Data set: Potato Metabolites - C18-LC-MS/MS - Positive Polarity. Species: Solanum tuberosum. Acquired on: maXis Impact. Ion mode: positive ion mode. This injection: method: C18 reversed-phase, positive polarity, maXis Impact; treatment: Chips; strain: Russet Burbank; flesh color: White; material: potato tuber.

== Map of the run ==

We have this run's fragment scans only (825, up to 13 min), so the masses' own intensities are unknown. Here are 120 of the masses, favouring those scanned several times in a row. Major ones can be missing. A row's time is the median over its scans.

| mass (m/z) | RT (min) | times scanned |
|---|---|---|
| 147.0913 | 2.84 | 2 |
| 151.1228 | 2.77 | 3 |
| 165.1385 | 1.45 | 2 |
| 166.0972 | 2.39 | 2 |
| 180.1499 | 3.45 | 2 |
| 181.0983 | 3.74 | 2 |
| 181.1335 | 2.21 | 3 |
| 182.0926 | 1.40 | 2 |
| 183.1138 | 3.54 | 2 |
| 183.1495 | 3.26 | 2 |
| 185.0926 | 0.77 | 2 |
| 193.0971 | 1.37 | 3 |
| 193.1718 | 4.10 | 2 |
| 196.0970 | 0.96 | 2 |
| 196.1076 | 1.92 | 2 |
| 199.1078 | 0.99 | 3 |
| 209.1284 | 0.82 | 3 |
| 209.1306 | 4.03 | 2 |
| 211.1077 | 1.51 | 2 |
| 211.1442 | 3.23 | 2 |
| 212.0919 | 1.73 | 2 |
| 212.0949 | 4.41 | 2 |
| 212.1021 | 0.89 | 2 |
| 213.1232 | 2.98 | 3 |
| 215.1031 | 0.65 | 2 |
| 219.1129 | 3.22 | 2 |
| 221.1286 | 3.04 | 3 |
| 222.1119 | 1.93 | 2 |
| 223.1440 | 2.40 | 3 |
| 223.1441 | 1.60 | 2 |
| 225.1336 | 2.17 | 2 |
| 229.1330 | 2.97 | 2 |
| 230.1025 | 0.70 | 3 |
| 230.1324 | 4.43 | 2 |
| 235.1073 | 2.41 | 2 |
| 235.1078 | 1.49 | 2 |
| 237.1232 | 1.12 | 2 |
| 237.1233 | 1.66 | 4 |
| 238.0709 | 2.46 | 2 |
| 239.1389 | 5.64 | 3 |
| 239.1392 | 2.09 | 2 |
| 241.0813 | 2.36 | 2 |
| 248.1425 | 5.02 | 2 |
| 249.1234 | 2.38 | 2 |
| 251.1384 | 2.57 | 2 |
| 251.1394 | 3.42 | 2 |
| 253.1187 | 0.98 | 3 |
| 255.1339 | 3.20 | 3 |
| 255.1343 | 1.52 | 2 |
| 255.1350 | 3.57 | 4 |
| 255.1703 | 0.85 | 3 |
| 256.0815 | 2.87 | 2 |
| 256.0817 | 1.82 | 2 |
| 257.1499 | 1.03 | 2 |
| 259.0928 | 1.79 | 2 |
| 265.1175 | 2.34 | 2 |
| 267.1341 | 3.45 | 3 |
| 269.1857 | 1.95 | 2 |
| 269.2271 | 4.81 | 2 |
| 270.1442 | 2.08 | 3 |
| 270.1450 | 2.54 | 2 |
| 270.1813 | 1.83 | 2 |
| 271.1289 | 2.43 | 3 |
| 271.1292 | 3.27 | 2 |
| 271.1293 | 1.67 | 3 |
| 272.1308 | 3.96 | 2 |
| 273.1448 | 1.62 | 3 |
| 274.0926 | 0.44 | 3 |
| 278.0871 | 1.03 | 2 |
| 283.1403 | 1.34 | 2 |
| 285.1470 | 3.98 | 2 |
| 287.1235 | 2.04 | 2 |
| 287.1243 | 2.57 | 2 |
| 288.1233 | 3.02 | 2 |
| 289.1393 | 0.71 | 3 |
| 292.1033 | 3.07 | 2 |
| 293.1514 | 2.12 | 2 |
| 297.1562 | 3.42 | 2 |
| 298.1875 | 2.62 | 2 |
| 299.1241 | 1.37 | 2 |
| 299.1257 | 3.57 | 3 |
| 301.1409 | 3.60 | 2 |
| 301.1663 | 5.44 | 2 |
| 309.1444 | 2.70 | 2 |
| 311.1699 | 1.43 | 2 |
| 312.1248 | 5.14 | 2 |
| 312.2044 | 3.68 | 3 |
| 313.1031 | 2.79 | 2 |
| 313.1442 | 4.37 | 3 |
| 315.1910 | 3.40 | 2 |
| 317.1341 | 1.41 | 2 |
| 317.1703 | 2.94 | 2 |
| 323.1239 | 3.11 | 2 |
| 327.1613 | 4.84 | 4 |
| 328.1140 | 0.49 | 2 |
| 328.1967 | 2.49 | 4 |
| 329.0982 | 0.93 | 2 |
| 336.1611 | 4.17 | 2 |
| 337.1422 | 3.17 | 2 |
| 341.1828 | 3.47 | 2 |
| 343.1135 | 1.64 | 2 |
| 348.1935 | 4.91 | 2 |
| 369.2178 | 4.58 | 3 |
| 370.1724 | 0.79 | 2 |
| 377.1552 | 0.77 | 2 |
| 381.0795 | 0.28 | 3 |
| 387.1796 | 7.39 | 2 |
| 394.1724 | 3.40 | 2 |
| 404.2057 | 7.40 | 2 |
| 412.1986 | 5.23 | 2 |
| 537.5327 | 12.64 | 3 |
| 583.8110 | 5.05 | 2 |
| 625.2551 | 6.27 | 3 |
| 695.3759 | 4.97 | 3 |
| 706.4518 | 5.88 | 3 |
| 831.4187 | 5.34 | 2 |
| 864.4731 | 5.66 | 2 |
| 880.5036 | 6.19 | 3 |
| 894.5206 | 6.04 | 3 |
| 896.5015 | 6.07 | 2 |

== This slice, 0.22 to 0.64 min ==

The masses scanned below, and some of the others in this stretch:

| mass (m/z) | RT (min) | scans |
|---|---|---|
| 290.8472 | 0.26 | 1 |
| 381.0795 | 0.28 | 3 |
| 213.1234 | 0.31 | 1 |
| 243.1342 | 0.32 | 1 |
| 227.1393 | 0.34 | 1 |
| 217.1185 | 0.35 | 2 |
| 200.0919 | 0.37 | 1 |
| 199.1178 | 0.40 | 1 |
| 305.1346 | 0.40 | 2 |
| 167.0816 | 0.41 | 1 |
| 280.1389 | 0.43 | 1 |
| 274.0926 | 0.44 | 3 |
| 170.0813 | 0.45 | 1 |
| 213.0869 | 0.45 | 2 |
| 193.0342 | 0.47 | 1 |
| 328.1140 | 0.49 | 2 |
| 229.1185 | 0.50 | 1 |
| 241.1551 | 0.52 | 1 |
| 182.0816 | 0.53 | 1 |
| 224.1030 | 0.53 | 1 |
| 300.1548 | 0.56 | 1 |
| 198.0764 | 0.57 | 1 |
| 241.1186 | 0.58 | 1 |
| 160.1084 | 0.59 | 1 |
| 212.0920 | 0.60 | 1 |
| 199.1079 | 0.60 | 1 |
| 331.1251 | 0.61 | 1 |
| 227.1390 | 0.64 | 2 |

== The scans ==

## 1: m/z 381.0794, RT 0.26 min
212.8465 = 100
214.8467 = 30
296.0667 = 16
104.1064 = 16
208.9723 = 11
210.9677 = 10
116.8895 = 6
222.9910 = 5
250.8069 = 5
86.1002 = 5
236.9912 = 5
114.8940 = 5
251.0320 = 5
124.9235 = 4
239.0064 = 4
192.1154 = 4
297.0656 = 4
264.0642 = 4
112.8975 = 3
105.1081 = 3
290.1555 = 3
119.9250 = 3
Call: Likely inorganic or metal-containing ion.

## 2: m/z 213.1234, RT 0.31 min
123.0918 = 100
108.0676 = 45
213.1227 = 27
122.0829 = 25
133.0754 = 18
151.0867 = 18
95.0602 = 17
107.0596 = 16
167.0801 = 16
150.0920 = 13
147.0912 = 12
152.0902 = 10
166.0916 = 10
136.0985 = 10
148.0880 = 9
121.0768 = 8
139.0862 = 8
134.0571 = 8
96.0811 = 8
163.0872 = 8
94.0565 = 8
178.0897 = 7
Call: Ion C10H17N2O3+, likely [M+H]+ of C10H16N2O3; structure open.

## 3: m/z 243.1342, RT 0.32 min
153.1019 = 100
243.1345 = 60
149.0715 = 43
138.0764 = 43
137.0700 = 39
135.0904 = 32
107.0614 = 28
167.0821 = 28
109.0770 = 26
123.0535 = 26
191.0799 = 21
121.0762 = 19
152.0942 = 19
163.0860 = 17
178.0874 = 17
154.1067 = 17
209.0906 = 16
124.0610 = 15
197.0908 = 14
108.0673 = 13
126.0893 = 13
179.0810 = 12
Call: Ion C11H19N2O4+, likely [M+H]+ of C11H18N2O4; structure open.

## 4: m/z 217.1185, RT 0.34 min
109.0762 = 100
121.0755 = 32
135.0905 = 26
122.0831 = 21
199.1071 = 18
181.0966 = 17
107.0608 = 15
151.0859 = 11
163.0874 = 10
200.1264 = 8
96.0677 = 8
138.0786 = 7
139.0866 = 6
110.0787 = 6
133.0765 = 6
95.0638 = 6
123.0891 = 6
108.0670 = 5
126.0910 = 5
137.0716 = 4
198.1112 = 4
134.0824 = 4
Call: Ion C9H17N2O4+, likely [M+H]+ of C9H16N2O4; structure open. Likely class: Azoles.

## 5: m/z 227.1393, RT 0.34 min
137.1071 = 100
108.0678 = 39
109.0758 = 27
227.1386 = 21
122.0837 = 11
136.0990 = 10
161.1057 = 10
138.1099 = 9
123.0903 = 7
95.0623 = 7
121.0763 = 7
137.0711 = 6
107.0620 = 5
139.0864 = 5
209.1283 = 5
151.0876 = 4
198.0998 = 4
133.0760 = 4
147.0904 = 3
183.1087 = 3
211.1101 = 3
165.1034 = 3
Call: Ion C11H19N2O3+, likely [M+H]+ of C11H18N2O3; structure open.

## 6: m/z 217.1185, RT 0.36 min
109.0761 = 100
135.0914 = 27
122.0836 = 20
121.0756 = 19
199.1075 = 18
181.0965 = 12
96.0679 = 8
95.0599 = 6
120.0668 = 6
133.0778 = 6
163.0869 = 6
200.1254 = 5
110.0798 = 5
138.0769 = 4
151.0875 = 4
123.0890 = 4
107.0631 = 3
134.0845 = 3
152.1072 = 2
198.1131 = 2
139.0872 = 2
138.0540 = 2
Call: Ion C9H17N2O4+, likely [M+H]+ of C9H16N2O4; structure open.

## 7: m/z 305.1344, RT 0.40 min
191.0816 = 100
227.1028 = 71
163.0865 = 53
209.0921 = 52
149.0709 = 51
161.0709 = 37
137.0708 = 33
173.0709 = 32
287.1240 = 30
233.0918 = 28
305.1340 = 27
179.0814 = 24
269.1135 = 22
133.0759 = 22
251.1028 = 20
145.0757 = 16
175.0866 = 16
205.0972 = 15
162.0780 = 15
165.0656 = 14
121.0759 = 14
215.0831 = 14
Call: Tentative: Deoxyfructosazine (C12H20N2O7, [M+H]+), OCC(O)C(O)Cc1cnc(C(O)C(O)C(O)CO)cn1, or a close isomer.

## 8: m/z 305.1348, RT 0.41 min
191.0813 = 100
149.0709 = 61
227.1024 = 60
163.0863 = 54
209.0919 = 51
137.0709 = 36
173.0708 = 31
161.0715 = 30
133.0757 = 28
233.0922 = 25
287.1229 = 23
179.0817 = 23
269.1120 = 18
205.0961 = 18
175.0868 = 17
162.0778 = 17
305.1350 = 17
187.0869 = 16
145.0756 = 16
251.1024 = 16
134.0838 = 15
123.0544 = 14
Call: Formula C12H20N2O7, ion [M+H]+. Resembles Deoxyfructosazine (OCC(O)C(O)Cc1cnc(C(O)C(O)C(O)CO)cn1) but not peak for peak; possibly an isomer. Belongs to Organoheterocyclic compounds / Diazines.

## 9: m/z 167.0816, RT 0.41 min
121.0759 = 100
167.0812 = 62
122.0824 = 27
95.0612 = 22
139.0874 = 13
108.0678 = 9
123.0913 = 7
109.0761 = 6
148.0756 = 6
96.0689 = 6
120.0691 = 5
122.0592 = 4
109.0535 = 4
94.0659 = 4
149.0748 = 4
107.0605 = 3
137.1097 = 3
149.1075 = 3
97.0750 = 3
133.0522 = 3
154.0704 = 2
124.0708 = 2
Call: Ion formula C8H11N2O2+; adduct and structure open.

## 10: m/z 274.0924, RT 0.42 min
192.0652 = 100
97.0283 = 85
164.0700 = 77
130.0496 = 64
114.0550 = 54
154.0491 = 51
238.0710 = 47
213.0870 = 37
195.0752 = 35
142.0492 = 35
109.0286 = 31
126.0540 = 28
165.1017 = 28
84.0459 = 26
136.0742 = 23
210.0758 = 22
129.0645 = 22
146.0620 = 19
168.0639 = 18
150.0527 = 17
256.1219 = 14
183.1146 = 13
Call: Precursor loses 2 H2O to 238.0710, CH2O2 + H2O to 210.0758, C5H8O4 to 142.0492. Ion C11H16NO7+, likely [M+H]+ of C11H15NO7; structure open.
Structure candidates for C11H17NO8 [M+H-H2O]+, most likely first: O=C(O)C1CCC(=O)N1CC1(O)OCC(O)C(O)C1O: 0.08 | N-Fructosyl pyroglutamate, O=C(O)C1CCC(=O)N1CC1(O)OC(CO)C(O)C1O: 0.07 | none of these: 0.85

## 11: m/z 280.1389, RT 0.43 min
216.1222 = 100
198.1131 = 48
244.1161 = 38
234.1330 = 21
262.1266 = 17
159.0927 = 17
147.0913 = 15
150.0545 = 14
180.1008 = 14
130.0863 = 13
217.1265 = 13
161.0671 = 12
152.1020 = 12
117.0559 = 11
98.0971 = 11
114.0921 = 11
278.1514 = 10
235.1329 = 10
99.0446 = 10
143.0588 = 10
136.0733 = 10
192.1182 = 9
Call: Ion C11H22NO7+, likely [M+H]+ of C11H21NO7; structure open. Likely class: Carboxylic acids and derivatives.
Structure candidates for C11H21NO7 [M+H]+, most likely first: CC(C)C(NCC(=O)C(O)C(O)C(O)CO)C(=O)O: 0.08 | N-(1-deoxy-fructopyranos-1-yl)-valine betaine, CC(C)C(NCC1(O)OCC(O)C(O)C1O)C(=O)O: 0.07 | CC(C)C(NC(C=O)C(O)C(O)C(O)CO)C(=O)O: 0.07 | N-(1-Deoxy-1-fructosyl)valine, CC(C)C(NCC1(O)OC(CO)C(O)C1O)C(=O)O: 0.05 | none of these: 0.73

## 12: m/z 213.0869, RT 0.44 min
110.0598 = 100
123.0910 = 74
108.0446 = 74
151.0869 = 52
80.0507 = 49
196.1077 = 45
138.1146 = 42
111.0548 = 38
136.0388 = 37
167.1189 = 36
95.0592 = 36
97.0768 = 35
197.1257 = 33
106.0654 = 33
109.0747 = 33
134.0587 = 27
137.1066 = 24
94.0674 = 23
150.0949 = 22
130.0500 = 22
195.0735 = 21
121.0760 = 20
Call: Ion formula probably C9H13N2O4+.

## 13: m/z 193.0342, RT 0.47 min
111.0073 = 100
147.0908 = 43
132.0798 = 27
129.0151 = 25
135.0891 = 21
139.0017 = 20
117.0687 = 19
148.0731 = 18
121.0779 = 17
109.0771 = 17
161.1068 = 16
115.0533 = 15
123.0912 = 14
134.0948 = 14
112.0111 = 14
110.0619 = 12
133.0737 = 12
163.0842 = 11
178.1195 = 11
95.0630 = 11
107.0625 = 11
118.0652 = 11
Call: Precursor loses 3 H2O to 139.0017. Tentatively Citric acid, O=C(O)CC(O)(CC(=O)O)C(=O)O (C6H8O7, [M+H]+). Some main peaks are unassigned, so the spectrum may be mixed.

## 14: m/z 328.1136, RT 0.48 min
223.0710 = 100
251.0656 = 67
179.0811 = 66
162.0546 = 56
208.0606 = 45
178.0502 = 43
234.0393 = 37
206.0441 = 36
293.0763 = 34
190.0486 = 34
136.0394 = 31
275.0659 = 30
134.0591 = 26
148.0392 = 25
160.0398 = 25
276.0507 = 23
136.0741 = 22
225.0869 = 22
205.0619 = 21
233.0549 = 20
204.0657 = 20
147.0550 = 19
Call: Ion C13H18N3O7+, likely [M+H]+ of C13H17N3O7; structure open.

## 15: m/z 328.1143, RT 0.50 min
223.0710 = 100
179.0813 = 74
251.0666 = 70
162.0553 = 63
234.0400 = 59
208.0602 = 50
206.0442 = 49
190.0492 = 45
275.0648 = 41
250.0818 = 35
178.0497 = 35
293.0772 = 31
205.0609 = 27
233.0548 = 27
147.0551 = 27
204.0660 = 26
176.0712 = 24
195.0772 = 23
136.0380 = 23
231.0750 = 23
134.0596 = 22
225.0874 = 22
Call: Ion C13H18N3O7+, likely [M+H]+ of C13H17N3O7; structure open.

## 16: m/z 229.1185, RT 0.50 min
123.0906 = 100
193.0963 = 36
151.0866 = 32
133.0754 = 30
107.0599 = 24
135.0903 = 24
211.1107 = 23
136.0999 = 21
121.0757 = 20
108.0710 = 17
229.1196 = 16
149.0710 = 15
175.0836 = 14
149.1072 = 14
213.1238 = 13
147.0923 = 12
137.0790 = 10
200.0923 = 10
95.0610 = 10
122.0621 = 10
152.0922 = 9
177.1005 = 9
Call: Ion C10H17N2O4+, likely [M+H]+ of C10H16N2O4; structure open.

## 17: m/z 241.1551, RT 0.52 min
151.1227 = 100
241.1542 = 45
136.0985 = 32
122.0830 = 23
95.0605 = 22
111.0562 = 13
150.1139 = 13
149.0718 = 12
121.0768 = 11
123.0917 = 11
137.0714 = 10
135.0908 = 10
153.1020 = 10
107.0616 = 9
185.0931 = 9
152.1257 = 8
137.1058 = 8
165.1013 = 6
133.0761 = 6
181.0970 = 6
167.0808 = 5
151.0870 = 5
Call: Ion C12H21N2O3+, likely [M+H]+ of C12H20N2O3; structure open.

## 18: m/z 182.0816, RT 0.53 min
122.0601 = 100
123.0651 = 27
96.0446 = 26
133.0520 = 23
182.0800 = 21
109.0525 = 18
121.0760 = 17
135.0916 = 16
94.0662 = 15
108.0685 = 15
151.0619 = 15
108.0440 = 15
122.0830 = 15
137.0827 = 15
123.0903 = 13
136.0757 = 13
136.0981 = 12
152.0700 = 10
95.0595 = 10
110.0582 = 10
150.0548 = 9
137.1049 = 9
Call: Precursor loses CH2O to 152.0700, CH2O2 to 136.0757, C2H4O2 to 122.0601. Ion C9H12NO3+, likely [M+H]+ of C9H11NO3; structure open.

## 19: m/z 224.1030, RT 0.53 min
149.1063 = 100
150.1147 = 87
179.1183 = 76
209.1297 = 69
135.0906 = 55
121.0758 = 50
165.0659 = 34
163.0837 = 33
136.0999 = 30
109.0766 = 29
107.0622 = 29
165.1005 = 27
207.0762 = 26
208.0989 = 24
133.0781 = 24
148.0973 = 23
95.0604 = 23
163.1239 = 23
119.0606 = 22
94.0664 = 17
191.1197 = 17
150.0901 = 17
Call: Precursor loses NH3 to 207.0762, C5H7NO3 to 95.0604. Ion C10H14N3O3+, likely [M+H]+ of C10H13N3O3; structure open.

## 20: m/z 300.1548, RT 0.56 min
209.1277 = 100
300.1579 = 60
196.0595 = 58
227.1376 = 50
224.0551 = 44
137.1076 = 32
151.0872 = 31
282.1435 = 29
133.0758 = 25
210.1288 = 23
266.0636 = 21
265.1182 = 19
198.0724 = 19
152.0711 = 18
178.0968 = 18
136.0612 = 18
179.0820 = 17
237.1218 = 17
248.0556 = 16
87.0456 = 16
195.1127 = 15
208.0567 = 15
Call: Precursor loses H2O to 282.1435, H2O + NH3 to 265.1182. Ion formula probably C13H22N3O5+.

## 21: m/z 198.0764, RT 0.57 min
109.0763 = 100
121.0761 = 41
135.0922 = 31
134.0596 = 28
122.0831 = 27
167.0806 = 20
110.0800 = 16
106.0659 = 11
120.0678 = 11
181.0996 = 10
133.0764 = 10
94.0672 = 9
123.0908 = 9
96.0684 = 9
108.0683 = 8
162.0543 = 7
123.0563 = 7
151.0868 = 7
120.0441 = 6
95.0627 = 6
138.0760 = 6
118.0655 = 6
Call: Precursor loses CH2O2 + H2O to 134.0596. Ion formula probably C9H12NO4+. A better scan would help confirm this. Some main peaks are unassigned, so the spectrum may be mixed.

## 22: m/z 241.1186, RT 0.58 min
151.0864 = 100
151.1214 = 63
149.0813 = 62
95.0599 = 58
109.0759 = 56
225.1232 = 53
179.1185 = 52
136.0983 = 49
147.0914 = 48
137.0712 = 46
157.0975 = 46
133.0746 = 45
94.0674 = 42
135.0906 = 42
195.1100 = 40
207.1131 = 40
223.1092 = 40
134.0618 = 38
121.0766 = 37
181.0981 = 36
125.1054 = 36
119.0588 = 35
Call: Precursor loses H2O to 223.1092, C2H4O2 to 181.0981, C5H8O4 to 109.0759, C6H10O4 to 95.0599. Ion formula probably C11H17N2O4+.

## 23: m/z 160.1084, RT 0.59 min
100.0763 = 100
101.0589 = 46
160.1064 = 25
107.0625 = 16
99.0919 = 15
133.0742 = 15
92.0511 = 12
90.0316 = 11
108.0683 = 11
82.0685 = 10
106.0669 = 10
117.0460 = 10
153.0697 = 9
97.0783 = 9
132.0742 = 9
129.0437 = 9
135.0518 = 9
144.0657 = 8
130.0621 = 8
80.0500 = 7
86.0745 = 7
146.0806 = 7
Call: Ion formula probably C6H14N3O2+. A better scan would help confirm this.
Structure candidates for C6H13N3O2 [M+H]+, most likely first: delta-guanidinovaleric acid, N=C(N)NCCCCC(=O)O: 0.15 | none of these: 0.85

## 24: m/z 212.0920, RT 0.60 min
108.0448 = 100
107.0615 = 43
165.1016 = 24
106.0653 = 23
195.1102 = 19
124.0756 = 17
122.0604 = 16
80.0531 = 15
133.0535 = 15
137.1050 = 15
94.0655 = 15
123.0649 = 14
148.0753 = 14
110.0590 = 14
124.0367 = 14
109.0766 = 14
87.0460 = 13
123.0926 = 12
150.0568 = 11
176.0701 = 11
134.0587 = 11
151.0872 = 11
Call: Precursor loses 2 H2O to 176.0701, CH2O2 + H2O to 148.0753. Ion formula probably C10H14NO4+.

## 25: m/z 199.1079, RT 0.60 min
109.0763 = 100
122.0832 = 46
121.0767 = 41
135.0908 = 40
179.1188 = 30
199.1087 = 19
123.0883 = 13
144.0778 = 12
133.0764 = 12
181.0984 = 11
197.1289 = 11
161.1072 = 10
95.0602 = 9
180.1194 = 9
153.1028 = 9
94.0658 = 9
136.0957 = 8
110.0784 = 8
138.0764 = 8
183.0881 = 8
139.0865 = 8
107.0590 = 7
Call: Ion formula C9H15N2O3+; adduct and structure open.

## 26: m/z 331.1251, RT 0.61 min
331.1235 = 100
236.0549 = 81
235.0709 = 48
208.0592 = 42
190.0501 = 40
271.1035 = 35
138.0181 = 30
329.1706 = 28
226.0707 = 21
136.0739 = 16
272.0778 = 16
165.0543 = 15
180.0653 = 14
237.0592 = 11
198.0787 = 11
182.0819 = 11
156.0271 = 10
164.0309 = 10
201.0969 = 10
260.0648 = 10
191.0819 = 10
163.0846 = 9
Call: Precursor loses C2H4O2 to 271.1035. Ion C12H19N4O7+, likely [M+H]+ of C12H18N4O7; structure open.

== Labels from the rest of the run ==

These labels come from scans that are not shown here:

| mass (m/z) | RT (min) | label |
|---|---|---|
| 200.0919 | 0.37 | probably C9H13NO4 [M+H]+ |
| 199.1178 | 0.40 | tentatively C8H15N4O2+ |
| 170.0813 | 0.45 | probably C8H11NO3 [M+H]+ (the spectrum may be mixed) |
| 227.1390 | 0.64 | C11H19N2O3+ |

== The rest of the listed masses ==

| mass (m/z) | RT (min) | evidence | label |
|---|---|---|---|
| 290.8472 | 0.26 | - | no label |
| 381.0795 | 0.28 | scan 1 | probably an inorganic or metal-containing ion |
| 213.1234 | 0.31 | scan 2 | probably C10H16N2O3 [M+H]+ |
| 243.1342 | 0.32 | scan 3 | probably C11H18N2O4 [M+H]+ |
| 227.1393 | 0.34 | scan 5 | probably C11H18N2O3 [M+H]+ |
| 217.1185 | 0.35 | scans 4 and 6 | probably C9H16N2O4 [M+H]+ |
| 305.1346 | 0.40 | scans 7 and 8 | tentatively Deoxyfructosazine or an isomer, C12H20N2O7 [M+H]+ |
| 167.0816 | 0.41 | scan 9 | C8H11N2O2+ |
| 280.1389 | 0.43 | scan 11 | probably C11H21NO7 [M+H]+ |
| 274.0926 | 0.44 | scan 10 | probably C11H15NO7 [M+H]+ |
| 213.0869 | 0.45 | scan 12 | tentatively C9H13N2O4+ |
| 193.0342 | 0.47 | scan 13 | tentatively Citric acid, C6H8O7 [M+H]+ (the spectrum may be mixed) |
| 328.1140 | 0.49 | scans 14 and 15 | probably C13H17N3O7 [M+H]+ |
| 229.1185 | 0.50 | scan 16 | probably C10H16N2O4 [M+H]+ |
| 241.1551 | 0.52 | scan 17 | probably C12H20N2O3 [M+H]+ |
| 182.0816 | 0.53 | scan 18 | probably C9H11NO3 [M+H]+ |
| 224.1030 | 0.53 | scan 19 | probably C10H13N3O3 [M+H]+ |
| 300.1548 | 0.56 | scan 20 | tentatively C13H22N3O5+ |
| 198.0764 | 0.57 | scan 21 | tentatively C9H12NO4+ (the spectrum may be mixed) |
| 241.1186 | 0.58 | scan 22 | tentatively C11H17N2O4+ |
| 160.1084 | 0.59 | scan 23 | tentatively C6H14N3O2+ |
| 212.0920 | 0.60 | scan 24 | tentatively C10H14NO4+ |
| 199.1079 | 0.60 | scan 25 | C9H15N2O3+ |
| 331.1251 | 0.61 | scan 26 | probably C12H18N4O7 [M+H]+ |